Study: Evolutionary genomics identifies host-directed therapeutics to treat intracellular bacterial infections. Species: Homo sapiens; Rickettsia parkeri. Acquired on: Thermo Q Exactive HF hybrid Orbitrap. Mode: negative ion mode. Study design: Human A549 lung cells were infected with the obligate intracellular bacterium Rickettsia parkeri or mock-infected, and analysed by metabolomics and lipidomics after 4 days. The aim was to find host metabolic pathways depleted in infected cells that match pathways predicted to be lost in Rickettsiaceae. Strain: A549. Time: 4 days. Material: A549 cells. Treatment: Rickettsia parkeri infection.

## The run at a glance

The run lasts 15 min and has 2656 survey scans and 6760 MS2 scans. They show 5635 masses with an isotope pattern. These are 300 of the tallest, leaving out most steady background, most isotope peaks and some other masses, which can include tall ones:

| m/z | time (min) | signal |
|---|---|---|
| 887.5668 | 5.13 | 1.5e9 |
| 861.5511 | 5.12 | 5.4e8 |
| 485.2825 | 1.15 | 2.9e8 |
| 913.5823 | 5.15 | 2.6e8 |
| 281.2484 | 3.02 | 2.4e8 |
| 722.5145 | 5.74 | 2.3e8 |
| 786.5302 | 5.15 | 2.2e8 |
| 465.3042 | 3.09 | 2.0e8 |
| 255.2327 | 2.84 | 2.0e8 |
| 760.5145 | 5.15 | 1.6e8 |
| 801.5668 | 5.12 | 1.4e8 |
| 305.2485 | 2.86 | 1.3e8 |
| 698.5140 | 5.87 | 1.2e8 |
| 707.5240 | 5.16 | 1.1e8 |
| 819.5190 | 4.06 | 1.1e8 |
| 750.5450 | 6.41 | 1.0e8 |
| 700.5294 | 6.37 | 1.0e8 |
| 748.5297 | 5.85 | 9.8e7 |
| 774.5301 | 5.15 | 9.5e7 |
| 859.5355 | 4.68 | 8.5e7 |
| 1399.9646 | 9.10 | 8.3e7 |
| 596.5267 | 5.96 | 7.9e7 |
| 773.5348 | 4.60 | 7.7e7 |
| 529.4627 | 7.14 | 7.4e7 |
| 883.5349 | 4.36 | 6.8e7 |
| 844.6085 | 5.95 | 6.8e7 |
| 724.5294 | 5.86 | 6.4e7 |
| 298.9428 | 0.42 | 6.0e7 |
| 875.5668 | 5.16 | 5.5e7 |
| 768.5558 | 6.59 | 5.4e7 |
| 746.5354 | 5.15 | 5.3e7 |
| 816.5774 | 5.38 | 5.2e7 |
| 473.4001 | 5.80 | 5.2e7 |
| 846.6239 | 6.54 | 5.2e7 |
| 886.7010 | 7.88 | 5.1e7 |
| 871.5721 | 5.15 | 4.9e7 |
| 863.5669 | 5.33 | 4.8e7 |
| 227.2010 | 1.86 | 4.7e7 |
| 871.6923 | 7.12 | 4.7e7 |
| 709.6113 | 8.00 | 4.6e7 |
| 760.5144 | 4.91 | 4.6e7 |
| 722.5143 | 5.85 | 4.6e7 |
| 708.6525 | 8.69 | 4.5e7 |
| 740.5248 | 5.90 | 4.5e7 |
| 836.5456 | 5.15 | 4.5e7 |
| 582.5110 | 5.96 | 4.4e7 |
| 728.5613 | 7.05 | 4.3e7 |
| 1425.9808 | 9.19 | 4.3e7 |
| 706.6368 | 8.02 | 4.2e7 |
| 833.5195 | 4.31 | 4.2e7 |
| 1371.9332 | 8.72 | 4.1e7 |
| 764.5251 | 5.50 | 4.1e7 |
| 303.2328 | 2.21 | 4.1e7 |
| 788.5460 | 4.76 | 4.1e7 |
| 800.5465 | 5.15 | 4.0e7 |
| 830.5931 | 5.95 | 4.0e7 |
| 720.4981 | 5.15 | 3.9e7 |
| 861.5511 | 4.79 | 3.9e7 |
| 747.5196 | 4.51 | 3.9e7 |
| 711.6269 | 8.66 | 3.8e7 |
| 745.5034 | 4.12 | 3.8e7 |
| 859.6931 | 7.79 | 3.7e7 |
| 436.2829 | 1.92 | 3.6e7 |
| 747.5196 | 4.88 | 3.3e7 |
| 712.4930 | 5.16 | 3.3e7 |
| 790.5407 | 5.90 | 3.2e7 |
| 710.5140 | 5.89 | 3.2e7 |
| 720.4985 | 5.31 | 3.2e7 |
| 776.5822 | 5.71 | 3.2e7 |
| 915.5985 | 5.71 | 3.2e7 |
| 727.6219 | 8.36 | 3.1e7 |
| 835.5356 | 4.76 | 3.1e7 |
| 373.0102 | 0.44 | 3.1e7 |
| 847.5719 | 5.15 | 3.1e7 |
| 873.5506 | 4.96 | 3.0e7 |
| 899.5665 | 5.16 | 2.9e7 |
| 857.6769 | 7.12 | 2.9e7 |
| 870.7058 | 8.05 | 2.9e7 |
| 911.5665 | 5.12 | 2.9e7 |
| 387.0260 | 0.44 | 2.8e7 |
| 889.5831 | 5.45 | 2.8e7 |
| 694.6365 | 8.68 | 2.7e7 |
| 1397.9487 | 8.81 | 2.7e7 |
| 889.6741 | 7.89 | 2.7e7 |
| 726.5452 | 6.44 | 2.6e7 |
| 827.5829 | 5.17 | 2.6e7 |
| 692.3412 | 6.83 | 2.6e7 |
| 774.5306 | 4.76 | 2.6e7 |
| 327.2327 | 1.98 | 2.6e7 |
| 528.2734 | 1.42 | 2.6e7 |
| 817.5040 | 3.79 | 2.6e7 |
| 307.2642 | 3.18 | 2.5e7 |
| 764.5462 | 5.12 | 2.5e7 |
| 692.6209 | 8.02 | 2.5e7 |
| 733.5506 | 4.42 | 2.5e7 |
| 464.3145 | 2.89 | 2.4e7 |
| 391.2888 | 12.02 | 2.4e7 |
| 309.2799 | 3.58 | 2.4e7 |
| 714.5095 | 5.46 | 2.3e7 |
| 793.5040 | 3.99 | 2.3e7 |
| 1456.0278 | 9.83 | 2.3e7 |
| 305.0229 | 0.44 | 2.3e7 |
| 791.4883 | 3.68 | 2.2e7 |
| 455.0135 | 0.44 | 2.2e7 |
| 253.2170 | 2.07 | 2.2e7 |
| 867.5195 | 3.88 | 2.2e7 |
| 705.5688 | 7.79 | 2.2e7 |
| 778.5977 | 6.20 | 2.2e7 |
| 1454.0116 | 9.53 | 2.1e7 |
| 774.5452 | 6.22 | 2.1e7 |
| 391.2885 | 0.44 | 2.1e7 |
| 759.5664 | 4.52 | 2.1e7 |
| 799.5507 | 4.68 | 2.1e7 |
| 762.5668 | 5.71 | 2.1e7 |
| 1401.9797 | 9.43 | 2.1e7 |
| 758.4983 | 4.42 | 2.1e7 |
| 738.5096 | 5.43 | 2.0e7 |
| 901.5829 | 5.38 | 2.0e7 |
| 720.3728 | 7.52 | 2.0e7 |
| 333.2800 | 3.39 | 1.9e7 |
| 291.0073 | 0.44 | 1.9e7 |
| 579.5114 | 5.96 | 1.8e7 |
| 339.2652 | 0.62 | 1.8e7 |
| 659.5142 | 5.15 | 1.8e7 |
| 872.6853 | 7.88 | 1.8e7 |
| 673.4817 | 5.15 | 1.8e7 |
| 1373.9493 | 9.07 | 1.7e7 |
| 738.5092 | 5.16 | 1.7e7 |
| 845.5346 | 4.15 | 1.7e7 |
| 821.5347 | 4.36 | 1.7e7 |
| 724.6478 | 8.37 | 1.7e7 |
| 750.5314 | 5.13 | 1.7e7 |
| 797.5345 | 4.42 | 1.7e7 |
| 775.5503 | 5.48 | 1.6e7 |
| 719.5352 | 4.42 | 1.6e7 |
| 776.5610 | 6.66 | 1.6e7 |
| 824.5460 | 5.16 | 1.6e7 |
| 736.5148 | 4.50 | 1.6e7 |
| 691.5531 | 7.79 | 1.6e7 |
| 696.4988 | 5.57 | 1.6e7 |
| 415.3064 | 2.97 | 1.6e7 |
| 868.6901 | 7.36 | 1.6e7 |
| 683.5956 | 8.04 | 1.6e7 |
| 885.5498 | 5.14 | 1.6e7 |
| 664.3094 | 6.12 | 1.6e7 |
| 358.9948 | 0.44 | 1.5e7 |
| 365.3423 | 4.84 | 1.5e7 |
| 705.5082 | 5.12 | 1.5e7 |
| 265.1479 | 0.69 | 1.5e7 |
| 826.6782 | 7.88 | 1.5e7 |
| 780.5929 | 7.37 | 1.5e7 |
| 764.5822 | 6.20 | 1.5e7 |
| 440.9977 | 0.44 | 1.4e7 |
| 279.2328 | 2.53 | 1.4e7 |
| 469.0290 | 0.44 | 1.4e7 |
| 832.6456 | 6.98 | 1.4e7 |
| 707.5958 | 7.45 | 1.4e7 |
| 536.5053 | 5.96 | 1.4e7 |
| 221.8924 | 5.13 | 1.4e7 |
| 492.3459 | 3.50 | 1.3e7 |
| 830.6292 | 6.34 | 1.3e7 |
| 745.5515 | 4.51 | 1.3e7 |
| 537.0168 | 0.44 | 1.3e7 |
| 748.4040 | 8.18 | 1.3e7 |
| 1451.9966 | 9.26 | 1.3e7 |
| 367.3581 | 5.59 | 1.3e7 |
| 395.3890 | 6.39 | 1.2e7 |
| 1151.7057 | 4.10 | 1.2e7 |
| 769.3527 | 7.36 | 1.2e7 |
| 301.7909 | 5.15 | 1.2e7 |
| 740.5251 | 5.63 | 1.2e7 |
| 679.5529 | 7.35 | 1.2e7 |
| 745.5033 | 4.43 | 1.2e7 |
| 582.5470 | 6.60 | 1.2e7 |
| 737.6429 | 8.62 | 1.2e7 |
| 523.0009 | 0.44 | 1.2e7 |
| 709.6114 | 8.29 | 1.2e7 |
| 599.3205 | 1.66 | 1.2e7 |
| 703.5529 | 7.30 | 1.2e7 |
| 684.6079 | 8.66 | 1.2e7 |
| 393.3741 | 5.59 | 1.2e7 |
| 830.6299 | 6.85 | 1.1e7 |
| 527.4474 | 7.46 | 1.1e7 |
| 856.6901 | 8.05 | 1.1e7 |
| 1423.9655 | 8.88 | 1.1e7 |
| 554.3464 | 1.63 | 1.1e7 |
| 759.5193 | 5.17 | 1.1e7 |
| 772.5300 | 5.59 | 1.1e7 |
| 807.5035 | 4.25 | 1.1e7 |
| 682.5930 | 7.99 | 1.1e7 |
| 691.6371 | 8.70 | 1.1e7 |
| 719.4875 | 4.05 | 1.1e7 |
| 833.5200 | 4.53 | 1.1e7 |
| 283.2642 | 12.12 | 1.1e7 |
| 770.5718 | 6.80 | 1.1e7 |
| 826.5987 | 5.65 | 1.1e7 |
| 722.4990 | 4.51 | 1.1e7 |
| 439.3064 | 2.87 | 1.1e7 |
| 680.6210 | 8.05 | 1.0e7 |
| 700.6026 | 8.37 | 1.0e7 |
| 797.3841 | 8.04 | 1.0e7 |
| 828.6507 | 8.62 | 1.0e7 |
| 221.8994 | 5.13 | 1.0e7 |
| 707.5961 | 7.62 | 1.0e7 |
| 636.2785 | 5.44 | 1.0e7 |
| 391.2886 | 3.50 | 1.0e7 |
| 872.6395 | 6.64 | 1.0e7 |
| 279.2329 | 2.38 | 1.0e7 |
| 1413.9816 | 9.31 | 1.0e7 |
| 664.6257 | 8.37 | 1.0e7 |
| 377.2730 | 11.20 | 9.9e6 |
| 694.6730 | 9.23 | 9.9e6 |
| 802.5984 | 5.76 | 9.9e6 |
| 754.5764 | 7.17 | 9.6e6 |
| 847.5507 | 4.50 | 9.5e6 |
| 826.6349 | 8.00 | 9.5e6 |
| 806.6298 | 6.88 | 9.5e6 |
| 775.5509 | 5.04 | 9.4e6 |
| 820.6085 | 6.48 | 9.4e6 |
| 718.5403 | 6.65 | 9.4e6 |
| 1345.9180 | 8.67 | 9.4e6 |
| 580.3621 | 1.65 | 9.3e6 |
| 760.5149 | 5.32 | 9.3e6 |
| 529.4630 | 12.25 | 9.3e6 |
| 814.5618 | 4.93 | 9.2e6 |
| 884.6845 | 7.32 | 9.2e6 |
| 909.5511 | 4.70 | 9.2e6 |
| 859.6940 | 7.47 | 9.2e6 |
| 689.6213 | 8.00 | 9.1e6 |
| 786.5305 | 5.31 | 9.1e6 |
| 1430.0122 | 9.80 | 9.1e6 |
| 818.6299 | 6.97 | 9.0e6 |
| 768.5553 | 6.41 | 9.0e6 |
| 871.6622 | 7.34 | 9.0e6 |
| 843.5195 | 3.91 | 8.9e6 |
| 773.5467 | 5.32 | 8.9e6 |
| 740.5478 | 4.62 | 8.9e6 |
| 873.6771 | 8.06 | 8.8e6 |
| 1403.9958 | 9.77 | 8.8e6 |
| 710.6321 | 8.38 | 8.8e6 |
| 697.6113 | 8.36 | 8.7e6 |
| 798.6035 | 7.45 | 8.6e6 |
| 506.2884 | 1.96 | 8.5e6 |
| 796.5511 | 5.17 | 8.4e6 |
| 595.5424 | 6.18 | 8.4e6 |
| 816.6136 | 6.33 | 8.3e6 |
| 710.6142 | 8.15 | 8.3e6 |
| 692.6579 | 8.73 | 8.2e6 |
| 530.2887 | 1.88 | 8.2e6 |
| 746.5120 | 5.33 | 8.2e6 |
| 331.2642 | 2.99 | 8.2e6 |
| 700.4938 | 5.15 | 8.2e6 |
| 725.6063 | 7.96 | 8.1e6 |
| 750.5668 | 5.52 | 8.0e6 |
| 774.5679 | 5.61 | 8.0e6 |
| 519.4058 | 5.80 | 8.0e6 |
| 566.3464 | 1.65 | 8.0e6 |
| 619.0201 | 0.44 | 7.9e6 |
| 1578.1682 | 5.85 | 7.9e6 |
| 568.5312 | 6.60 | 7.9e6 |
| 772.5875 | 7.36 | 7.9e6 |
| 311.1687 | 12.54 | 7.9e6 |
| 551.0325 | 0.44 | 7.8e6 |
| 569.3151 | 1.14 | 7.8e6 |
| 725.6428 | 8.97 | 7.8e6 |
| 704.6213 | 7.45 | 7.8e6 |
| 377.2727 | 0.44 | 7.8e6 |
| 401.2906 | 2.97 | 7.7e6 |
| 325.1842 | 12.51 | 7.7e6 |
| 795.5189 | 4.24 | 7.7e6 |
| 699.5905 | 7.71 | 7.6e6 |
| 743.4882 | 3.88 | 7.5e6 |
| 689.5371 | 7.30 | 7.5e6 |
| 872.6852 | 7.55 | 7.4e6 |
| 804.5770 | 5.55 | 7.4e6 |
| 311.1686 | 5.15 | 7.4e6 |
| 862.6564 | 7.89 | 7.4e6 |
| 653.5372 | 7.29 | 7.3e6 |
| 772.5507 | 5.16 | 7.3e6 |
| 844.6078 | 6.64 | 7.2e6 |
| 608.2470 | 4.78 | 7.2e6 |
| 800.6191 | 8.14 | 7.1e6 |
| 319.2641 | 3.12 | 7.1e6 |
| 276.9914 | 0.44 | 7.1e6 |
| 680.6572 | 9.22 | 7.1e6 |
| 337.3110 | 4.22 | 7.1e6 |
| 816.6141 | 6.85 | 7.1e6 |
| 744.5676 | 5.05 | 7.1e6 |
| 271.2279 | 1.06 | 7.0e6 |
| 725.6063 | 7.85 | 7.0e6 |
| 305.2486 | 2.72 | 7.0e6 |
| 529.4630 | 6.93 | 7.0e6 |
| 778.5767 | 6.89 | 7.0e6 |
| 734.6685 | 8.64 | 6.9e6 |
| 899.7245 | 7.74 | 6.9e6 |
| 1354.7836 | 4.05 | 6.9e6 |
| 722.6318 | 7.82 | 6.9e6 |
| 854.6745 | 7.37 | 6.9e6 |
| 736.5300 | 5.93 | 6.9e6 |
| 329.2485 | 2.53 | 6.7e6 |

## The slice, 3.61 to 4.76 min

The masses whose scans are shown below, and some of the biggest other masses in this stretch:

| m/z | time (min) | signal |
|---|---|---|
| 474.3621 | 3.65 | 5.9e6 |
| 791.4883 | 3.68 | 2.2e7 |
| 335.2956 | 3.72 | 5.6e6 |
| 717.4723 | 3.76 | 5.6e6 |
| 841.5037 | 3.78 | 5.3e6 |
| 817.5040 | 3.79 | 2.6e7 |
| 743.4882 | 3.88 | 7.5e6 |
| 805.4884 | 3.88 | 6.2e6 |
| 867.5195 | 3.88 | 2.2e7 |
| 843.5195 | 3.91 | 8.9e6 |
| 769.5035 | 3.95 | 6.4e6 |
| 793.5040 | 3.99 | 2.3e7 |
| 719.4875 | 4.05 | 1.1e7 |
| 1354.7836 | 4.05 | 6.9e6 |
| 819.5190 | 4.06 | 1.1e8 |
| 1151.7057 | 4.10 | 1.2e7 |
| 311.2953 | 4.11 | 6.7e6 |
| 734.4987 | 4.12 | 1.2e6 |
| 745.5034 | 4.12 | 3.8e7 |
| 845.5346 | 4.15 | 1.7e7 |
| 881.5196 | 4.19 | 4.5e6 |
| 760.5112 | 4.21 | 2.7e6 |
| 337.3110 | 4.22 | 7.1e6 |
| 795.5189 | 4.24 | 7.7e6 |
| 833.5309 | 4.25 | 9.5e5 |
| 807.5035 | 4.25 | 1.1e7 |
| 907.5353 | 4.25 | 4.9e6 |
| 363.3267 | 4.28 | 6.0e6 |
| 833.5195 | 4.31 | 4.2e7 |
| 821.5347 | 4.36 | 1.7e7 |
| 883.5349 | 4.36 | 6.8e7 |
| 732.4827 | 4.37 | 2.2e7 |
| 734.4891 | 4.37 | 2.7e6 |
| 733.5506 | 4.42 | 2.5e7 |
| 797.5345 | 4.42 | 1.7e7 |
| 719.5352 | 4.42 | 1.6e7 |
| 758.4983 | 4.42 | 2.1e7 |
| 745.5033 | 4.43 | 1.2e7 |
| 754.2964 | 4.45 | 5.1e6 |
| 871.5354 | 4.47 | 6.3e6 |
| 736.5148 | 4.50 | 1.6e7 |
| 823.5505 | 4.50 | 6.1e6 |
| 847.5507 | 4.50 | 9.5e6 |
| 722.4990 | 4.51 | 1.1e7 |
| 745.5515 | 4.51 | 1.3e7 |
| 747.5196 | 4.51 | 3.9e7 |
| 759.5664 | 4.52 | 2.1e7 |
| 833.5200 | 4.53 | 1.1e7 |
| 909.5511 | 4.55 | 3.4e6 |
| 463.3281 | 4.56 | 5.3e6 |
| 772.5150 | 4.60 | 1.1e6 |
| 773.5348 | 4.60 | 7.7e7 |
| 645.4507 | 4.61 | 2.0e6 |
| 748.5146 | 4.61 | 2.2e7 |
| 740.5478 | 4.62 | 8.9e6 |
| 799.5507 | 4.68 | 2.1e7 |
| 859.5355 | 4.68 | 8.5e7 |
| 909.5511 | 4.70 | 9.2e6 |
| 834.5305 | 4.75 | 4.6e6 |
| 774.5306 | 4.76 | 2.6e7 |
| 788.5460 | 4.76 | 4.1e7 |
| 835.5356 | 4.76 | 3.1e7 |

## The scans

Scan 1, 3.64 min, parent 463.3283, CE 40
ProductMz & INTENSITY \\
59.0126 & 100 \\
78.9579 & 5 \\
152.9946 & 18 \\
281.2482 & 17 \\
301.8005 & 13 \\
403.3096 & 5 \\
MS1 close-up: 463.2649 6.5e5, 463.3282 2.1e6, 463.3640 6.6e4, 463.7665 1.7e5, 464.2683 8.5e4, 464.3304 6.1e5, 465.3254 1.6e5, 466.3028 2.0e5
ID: Ion formula probably C24H47O8-. A better scan would help confirm this.

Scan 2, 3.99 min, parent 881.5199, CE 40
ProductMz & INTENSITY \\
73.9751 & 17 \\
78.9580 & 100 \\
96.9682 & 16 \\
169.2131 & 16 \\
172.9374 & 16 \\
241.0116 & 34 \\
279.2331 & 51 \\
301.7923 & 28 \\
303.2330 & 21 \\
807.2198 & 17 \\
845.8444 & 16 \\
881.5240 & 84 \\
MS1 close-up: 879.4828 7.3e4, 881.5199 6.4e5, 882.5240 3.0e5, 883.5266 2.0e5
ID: Lipid: PI 18:2_20:4 (C47H79O13P, [M-H]-).
Fragment ions: 881.5240 precursor; 303.2330 C20H31O2-; 279.2331 C18H31O2-; 241.0116 C6H10O8P-; 78.9580 O3P-

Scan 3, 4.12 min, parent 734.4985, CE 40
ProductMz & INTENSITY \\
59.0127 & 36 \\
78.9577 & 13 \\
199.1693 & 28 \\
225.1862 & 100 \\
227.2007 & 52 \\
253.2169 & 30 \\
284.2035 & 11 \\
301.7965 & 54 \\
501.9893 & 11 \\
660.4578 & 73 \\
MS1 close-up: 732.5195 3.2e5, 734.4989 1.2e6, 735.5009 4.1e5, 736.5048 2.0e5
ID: PC 28:1, C36H70NO8P, [M+CH3COO]-; phosphatidylcholine by its class-specific fragments.
Fragment ions: 660.4578 C35H67NO8P- (loss of C3H6O2); 253.2169 C16H29O2-; 227.2007 C14H27O2-; 225.1862 C14H25O2-; 199.1693 C12H23O2-

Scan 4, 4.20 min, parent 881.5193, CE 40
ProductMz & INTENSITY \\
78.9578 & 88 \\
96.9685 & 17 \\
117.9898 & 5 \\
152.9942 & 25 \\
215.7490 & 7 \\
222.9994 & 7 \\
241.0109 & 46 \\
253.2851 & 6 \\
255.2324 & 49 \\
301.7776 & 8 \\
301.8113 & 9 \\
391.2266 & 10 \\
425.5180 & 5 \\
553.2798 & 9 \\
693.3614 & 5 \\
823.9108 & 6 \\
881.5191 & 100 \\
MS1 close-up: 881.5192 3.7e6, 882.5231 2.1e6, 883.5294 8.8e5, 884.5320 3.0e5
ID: Ion formula C47H78O13P-; adduct and structure open. A better scan would help confirm this.

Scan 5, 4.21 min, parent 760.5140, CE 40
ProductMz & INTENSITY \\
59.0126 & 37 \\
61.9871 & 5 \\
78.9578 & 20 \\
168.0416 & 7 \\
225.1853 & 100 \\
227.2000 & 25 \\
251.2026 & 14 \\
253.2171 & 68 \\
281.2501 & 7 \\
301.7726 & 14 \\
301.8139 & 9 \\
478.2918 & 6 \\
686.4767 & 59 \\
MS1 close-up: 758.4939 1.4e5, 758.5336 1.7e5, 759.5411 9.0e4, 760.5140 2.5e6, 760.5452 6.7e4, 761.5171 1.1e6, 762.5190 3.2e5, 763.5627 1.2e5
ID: Fragments are those of a phosphatidylcholine. Mass fits PC 14:1_16:1, C38H72NO8P, as [M+CH3COO]-.
Fragment ions: 686.4767 C37H69NO8P- (loss of C3H6O2); 478.2918 C23H45NO7P-; 253.2171 C16H29O2-; 225.1853 C14H25O2-

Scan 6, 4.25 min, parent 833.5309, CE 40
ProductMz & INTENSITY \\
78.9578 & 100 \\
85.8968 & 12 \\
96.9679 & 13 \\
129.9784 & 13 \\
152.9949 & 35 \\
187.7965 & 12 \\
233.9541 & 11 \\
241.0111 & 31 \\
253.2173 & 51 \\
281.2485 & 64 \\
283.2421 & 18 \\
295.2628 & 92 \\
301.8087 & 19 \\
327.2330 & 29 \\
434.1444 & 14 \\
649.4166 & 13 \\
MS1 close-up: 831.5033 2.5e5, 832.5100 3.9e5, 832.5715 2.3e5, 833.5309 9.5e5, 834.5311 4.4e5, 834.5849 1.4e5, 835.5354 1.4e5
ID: Ion formula C47H78O10P-; adduct and structure open.
Fragment ions: 327.2330 C22H31O2-; 295.2628 C19H35O2-; 283.2421 C21H31-; 281.2485 C18H33O2-; 253.2173 C16H29O2-; 241.0111 C6H10O8P-; 152.9949 C3H6O5P-

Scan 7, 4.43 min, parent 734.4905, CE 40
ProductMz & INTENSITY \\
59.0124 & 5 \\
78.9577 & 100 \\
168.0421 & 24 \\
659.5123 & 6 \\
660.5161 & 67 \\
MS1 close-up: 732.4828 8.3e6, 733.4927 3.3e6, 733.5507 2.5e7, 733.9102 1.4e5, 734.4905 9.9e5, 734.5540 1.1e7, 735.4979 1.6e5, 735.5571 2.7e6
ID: Ion formula probably C38H71NO10P-. What was isolated is the M+2 isotope of that ion. The spectrum may be mixed.

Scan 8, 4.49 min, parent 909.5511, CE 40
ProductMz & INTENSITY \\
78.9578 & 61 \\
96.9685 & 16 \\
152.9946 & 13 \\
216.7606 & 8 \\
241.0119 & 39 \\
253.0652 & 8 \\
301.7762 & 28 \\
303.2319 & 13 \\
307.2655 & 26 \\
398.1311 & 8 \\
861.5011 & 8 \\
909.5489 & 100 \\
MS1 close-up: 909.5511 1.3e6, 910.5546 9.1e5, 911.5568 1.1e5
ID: The fragments point to phosphatidylinositol: PI 20:2_20:4, C49H83O13P, [M-H]-.
Fragment ions: 909.5489 precursor; 398.1311 C29H18O2-•; 303.2319 C20H31O2-; 241.0119 C6H10O8P-; 96.9685 H2O4P-

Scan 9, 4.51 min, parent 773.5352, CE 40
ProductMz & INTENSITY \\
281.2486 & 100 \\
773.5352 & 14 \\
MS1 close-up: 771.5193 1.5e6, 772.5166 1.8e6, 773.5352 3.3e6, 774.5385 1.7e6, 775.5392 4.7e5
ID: [M-H]- of PG 18:1_18:1, C42H79O10P (rule-based lipid annotation).
Fragment ions: 773.5352 precursor; 281.2486 C18H33O2-

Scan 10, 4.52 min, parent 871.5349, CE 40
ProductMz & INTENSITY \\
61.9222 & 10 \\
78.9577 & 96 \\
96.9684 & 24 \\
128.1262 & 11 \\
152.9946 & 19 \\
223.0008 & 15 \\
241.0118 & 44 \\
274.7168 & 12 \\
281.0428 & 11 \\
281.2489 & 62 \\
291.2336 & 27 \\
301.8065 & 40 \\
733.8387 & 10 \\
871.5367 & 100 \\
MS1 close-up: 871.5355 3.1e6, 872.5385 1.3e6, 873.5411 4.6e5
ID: Level 3: PI 18:1_19:3 | C46H81O13P | [M-H]-. Chain lengths come from the fragments; sn-positions and double-bond positions are open.
Fragment ions: 871.5367 precursor; 281.2489 C18H33O2-; 281.0428 C9H14O8P-; 241.0118 C6H10O8P-; 223.0008 C6H8O7P-

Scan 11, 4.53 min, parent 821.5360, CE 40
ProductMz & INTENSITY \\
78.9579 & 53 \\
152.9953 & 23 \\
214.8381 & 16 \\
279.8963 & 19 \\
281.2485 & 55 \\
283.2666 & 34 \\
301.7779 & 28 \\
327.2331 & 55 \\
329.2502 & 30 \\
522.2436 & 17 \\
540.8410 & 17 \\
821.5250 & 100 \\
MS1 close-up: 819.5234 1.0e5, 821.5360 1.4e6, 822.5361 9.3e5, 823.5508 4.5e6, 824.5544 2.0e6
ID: PG 18:1_22:5, C46H79O10P, [M-H]-; phosphatidylglycerol (or its isomer BMP) by its class-specific fragments.
Fragment ions: 821.5250 precursor; 327.2331 C22H31O2-; 281.2485 C18H33O2-; 152.9953 C3H6O5P-

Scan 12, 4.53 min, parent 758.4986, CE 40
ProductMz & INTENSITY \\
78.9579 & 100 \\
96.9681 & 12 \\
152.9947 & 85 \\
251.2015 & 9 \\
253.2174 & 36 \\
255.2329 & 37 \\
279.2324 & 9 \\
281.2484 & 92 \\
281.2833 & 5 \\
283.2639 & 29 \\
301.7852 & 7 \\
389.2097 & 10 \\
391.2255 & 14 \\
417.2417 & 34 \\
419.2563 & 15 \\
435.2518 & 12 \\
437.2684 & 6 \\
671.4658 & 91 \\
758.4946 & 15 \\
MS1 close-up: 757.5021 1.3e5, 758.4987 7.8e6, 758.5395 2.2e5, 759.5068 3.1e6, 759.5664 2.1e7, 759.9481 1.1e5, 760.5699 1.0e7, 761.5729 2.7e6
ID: PS 16:1_18:1, C40H74NO10P, [M-H]-; phosphatidylserine by its class-specific fragments.
Fragment ions: 758.4946 precursor; 671.4658 C37H68O8P- (loss of C3H5NO2); 435.2518 C21H40O7P-; 419.2563 C21H40O6P-; 417.2417 C21H38O6P-; 391.2255 C19H36O6P-; 389.2097 C19H34O6P-; 283.2639 C18H35O2-; 281.2484 C18H33O2-; 279.2324 C18H31O2-; 255.2329 C16H31O2-; 253.2174 C16H29O2-; 251.2015 C16H27O2-; 152.9947 C3H6O5P-

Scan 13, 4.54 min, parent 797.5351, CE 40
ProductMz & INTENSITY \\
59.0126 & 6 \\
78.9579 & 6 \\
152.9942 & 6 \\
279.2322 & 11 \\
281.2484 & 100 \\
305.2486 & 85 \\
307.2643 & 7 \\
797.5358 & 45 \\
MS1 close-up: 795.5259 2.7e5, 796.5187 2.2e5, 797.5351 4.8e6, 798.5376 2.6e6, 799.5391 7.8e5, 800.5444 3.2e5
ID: PG 18:1_20:3, C44H79O10P, [M-H]-; phosphatidylglycerol (or its isomer BMP) by its class-specific fragments. Double-bond positions are not determined.
Fragment ions: 797.5358 precursor; 307.2643 C20H35O2-; 305.2486 C20H33O2-; 281.2484 C18H33O2-; 279.2322 C18H31O2-

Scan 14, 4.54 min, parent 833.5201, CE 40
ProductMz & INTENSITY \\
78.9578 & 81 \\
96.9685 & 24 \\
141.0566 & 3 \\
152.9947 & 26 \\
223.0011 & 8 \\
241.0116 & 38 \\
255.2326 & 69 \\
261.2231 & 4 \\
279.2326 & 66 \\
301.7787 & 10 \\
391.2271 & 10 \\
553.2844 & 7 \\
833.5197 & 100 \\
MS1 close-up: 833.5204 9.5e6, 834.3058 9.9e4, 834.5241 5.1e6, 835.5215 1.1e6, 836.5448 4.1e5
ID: [M-H]- of PI 16:0_18:2, C43H79O13P (rule-based lipid annotation). Double-bond positions are not determined.
Fragment ions: 833.5197 precursor; 391.2271 C26H31O3-; 279.2326 C18H31O2-; 255.2326 C16H31O2-; 241.0116 C6H10O8P-; 223.0011 C6H8O7P-; 152.9947 C3H6O5P-; 96.9685 H2O4P-

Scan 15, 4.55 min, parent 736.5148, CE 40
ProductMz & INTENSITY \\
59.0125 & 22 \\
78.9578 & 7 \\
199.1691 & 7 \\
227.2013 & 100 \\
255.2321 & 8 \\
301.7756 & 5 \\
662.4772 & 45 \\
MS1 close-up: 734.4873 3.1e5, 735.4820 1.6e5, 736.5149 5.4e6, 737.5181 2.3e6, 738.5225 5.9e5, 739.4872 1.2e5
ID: Fragments are those of a phosphatidylcholine. Mass fits PC 14:0_14:0, C36H72NO8P, as [M+CH3COO]-.
Fragment ions: 662.4772 C35H69NO8P- (loss of C3H6O2); 255.2321 C16H31O2-; 227.2013 C14H27O2-; 199.1691 C12H23O2-

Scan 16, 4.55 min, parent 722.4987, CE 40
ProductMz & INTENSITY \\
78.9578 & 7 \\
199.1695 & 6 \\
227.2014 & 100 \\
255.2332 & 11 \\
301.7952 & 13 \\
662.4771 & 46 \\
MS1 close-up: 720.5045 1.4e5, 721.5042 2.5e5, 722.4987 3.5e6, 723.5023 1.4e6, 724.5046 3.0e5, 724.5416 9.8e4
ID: Appears at about the same time as scan 15, and together they fit one molecule, C36H72NO8P, as [M+CH3COO]- there and [M+HCOO]- here. Fragments are those of a phosphatidylcholine. Mass fits PC 14:0_14:0, C36H72NO8P, as [M+HCOO]-.
Fragment ions: 662.4771 C35H69NO8P- (loss of C2H4O2); 255.2332 C16H31O2-; 227.2014 C14H27O2-; 199.1695 C12H23O2-

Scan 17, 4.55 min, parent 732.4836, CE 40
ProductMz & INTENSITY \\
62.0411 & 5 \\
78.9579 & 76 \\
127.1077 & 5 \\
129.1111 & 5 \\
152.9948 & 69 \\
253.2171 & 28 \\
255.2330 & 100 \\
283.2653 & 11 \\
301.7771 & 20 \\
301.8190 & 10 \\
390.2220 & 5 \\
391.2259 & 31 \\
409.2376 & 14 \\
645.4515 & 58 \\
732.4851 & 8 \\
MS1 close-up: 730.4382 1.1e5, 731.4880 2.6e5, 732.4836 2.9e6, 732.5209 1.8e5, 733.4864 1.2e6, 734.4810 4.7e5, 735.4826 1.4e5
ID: [M-H]- of PS 16:0_16:1, C38H72NO10P (rule-based lipid annotation). Double-bond positions are not determined.
Fragment ions: 732.4851 precursor; 409.2376 C22H36NO4P-•; 390.2220 C29H28N-; 255.2330 C16H31O2-; 253.2171 C16H29O2-; 152.9948 C3H6O5P-

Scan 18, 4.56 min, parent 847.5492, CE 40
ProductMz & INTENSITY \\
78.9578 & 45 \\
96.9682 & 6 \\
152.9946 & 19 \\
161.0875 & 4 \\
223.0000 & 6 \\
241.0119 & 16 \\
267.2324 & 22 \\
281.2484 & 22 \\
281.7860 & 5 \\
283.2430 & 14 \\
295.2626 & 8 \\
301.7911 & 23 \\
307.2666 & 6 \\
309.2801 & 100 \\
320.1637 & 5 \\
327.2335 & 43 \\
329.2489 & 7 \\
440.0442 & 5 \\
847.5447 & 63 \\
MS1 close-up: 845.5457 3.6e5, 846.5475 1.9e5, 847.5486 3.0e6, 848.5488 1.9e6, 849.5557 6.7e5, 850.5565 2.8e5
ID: PG 20:1_22:6, C48H81O10P, [M-H]-; phosphatidylglycerol (or its isomer BMP) by its class-specific fragments.
Fragment ions: 847.5447 precursor; 329.2489 C22H33O2-; 327.2335 C22H31O2-; 309.2801 C20H37O2-; 283.2430 C21H31-; 281.2484 C18H33O2-; 267.2324 C17H31O2-; 241.0119 C6H10O8P-; 223.0000 C6H8O7P-; 152.9946 C3H6O5P-

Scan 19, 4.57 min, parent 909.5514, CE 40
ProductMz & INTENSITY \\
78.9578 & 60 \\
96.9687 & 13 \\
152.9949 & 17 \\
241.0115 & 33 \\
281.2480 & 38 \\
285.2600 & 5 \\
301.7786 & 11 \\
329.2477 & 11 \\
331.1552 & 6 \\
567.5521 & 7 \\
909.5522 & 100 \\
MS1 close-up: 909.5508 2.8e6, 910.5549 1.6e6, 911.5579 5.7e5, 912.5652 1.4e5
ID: Level 3: PI 18:1_22:5 | C49H83O13P | [M-H]-. Chain lengths come from the fragments; sn-positions and double-bond positions are open.
Fragment ions: 909.5522 precursor; 331.1552 C19H23O5-; 329.2477 C22H33O2-; 281.2480 C18H33O2-; 241.0115 C6H10O8P-; 152.9949 C3H6O5P-; 96.9687 H2O4P-

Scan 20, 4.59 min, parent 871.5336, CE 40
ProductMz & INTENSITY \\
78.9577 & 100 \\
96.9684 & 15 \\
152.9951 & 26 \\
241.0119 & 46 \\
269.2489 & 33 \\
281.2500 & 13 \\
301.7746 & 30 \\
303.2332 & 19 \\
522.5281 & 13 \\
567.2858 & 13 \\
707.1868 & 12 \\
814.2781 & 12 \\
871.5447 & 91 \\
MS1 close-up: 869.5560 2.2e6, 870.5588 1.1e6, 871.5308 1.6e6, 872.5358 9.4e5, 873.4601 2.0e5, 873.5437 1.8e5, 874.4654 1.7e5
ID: PI 17:0_20:4, C46H81O13P, [M-H]-; phosphatidylinositol by its class-specific fragments.
Fragment ions: 303.2332 C20H31O2-; 269.2489 C17H33O2-; 241.0119 C6H10O8P-; 152.9951 C3H6O5P-

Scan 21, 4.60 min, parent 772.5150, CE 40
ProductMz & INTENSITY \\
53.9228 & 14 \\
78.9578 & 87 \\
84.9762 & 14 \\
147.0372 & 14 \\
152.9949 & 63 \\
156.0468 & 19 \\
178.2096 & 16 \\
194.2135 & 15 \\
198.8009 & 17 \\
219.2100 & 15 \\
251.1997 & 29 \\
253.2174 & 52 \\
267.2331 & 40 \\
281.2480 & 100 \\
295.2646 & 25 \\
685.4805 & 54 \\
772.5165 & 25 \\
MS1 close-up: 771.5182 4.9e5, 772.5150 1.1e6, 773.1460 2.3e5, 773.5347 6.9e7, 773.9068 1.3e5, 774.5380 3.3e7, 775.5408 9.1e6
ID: Level 3: PS 35:2 | C41H76NO10P | [M-H]-.
Fragment ions: 772.5165 precursor; 685.4805 C38H70O8P- (loss of C3H5NO2); 295.2646 C19H35O2-; 281.2480 C18H33O2-; 267.2331 C17H31O2-; 253.2174 C16H29O2-; 152.9949 C3H6O5P-

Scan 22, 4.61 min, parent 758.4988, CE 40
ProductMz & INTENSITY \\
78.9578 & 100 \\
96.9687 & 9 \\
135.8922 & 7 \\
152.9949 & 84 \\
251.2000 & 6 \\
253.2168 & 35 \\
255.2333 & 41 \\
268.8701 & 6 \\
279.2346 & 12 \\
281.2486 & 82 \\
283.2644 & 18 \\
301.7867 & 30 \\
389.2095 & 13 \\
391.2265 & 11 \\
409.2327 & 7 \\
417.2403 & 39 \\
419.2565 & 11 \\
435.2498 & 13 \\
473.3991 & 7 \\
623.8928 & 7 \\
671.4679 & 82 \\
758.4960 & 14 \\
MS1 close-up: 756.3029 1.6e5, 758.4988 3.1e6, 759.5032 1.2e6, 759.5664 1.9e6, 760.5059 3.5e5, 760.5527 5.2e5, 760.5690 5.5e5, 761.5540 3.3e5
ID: Level 3: PS 16:1_18:1 | C40H74NO10P | [M-H]-. Double-bond positions are not determined.
Fragment ions: 758.4960 precursor; 473.3991 C31H53O3-; 435.2498 C21H40O7P-; 419.2565 C21H40O6P-; 417.2403 C21H38O6P-; 391.2265 C26H31O3-; 389.2095 C19H34O6P-; 283.2644 C18H35O2-; 281.2486 C18H33O2-; 255.2333 C16H31O2-; 253.2168 C16H29O2-; 152.9949 C3H6O5P-; 96.9687 H2O4P-

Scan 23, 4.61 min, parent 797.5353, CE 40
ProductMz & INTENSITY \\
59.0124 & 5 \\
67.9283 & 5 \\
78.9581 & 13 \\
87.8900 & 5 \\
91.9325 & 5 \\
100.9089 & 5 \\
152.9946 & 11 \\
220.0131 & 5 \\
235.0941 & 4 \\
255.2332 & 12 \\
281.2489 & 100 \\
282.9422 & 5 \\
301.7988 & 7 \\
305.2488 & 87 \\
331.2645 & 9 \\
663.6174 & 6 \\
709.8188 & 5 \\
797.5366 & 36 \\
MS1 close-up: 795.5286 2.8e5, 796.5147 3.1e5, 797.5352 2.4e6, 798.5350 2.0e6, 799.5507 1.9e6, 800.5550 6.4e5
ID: Lipid: PG 18:1_20:3 (C44H79O10P, [M-H]-). Double-bond positions are not determined.
Fragment ions: 797.5366 precursor; 331.2645 C22H35O2-; 305.2488 C20H33O2-; 281.2489 C18H33O2-; 255.2332 C16H31O2-; 152.9946 C3H6O5P-; 78.9581 O3P-

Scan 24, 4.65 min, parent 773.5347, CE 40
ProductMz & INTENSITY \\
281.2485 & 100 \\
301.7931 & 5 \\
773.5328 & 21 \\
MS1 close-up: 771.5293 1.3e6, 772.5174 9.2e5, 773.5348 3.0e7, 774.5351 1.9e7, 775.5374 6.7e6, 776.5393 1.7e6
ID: Level 3: PG 18:1_18:1 | C42H79O10P | [M-H]-.
Fragment ions: 773.5328 precursor; 281.2485 C18H33O2-

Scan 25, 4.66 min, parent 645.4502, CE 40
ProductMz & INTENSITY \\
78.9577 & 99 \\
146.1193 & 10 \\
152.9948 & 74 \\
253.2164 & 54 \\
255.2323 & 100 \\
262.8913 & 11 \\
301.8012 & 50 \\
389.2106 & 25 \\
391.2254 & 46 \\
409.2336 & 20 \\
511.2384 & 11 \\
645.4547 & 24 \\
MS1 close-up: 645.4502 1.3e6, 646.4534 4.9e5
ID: Level 3: PA 16:0_16:1 | C35H67O8P | [M-H]-. Double-bond positions are not determined.
Fragment ions: 645.4547 precursor; 391.2254 C19H36O6P-; 255.2323 C16H31O2-; 253.2164 C16H29O2-; 152.9948 C3H6O5P-

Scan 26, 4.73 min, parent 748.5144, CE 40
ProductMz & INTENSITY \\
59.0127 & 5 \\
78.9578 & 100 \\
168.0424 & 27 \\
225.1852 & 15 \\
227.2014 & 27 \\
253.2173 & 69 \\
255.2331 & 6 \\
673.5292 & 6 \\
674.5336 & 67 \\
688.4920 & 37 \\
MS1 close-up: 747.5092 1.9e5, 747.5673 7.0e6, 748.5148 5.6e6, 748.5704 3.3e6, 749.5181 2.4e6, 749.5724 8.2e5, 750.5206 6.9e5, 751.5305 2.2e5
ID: [M+HCOO]- of PC 14:0_16:1, C38H74NO8P (rule-based lipid annotation).
Fragment ions: 688.4920 C37H71NO8P- (loss of C2H4O2); 255.2331 C16H31O2-; 253.2173 C16H29O2-; 227.2014 C14H27O2-; 225.1852 C14H25O2-; 168.0424 C4H11NO4P-

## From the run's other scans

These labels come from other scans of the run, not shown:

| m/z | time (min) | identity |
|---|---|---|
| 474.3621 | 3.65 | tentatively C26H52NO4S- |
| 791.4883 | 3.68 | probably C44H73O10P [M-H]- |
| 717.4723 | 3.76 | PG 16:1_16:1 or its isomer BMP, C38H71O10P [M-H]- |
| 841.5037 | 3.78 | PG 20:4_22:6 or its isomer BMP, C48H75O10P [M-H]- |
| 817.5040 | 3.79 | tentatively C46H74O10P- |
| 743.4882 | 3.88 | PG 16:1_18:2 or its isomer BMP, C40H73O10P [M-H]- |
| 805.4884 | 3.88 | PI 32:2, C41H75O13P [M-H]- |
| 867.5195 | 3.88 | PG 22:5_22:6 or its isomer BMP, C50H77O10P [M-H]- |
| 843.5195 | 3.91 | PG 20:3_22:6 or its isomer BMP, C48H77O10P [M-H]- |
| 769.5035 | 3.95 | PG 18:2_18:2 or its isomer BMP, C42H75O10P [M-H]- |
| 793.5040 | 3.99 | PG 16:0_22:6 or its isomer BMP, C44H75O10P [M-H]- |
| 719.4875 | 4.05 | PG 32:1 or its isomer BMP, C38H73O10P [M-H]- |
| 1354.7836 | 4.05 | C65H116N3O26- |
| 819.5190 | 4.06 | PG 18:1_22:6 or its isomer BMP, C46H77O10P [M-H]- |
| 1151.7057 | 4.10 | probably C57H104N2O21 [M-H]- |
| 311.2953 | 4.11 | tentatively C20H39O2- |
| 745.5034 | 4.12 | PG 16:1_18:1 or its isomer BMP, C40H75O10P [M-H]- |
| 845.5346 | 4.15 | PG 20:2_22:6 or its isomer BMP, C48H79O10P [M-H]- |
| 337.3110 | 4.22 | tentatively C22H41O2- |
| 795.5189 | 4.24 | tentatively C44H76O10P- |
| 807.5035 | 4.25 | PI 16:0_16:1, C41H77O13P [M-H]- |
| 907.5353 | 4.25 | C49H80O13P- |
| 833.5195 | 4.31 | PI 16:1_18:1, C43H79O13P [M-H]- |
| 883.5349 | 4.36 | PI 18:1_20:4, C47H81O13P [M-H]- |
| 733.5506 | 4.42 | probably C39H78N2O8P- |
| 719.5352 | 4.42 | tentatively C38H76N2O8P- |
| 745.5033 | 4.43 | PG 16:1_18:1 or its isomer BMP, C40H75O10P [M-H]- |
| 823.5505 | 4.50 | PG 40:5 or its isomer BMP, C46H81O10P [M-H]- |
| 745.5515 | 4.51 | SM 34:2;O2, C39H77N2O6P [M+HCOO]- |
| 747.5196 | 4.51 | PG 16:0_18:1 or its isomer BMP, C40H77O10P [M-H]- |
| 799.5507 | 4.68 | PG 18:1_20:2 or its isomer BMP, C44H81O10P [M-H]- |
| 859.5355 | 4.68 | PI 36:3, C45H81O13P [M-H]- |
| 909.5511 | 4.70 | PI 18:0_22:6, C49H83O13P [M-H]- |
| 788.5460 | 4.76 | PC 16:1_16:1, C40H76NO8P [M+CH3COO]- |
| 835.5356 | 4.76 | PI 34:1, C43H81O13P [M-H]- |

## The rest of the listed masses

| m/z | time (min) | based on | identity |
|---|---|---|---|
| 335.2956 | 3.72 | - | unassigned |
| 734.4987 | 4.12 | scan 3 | PC 28:1, C36H70NO8P [M+CH3COO]- |
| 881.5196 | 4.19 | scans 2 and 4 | PI 18:2_20:4, C47H79O13P [M-H]- |
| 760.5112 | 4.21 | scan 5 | PC 14:1_16:1, C38H72NO8P [M+CH3COO]- |
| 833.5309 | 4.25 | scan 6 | C47H78O10P- |
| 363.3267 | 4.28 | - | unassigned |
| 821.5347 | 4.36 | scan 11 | PG 18:1_22:5 or its isomer BMP, C46H79O10P [M-H]- |
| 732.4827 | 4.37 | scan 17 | PS 16:0_16:1, C38H72NO10P [M-H]- |
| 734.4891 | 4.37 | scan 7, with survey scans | probably an isotope peak of 732.4827 |
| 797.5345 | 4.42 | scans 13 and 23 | PG 18:1_20:3 or its isomer BMP, C44H79O10P [M-H]- |
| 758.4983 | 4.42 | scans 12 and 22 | PS 16:1_18:1, C40H74NO10P [M-H]- |
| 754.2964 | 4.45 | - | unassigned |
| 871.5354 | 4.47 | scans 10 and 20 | PI 18:1_19:3, C46H81O13P [M-H]- |
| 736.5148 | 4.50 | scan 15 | PC 14:0_14:0, C36H72NO8P [M+CH3COO]- |
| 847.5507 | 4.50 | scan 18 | PG 20:1_22:6 or its isomer BMP, C48H81O10P [M-H]- |
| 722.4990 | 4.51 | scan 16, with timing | probably [M+HCOO]- of the molecule that gives 736.5148 (PC 14:0_14:0) |
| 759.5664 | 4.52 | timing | probably [M+CH3COO]- of the molecule that gives 745.5515 (SM 34:2;O2) |
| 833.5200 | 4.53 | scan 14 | PI 16:0_18:2, C43H79O13P [M-H]- |
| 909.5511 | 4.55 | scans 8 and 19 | PI 20:2_20:4, C49H83O13P [M-H]- |
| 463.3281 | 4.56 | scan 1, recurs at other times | tentatively C24H47O8- (perhaps background, or a peak's tail) |
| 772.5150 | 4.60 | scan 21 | PS 35:2, C41H76NO10P [M-H]- |
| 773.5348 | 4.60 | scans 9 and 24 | PG 18:1_18:1 or its isomer BMP, C42H79O10P [M-H]- |
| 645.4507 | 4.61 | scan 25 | PA 16:0_16:1, C35H67O8P [M-H]- |
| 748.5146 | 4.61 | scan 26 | PC 14:0_16:1, C38H74NO8P [M+HCOO]- |
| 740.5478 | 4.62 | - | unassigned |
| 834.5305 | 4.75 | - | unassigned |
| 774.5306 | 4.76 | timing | probably [M+HCOO]- of the molecule that gives 788.5460 (PC 16:1_16:1) |

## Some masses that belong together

- At 4.50 min, 2 masses probably come from one molecule, PC 14:0_14:0 (C36H72NO8P): 736.5148 [M+CH3COO]- and 722.4990 [M+HCOO]-.
- At 4.51 min, 2 masses probably come from one molecule, SM 34:2;O2 (C39H77N2O6P): 745.5515 [M+HCOO]- and 759.5664 [M+CH3COO]-.
- At 4.76 min, 2 masses probably come from one molecule, PC 16:1_16:1 (C40H76NO8P): 788.5460 [M+CH3COO]- and 774.5306 [M+HCOO]-.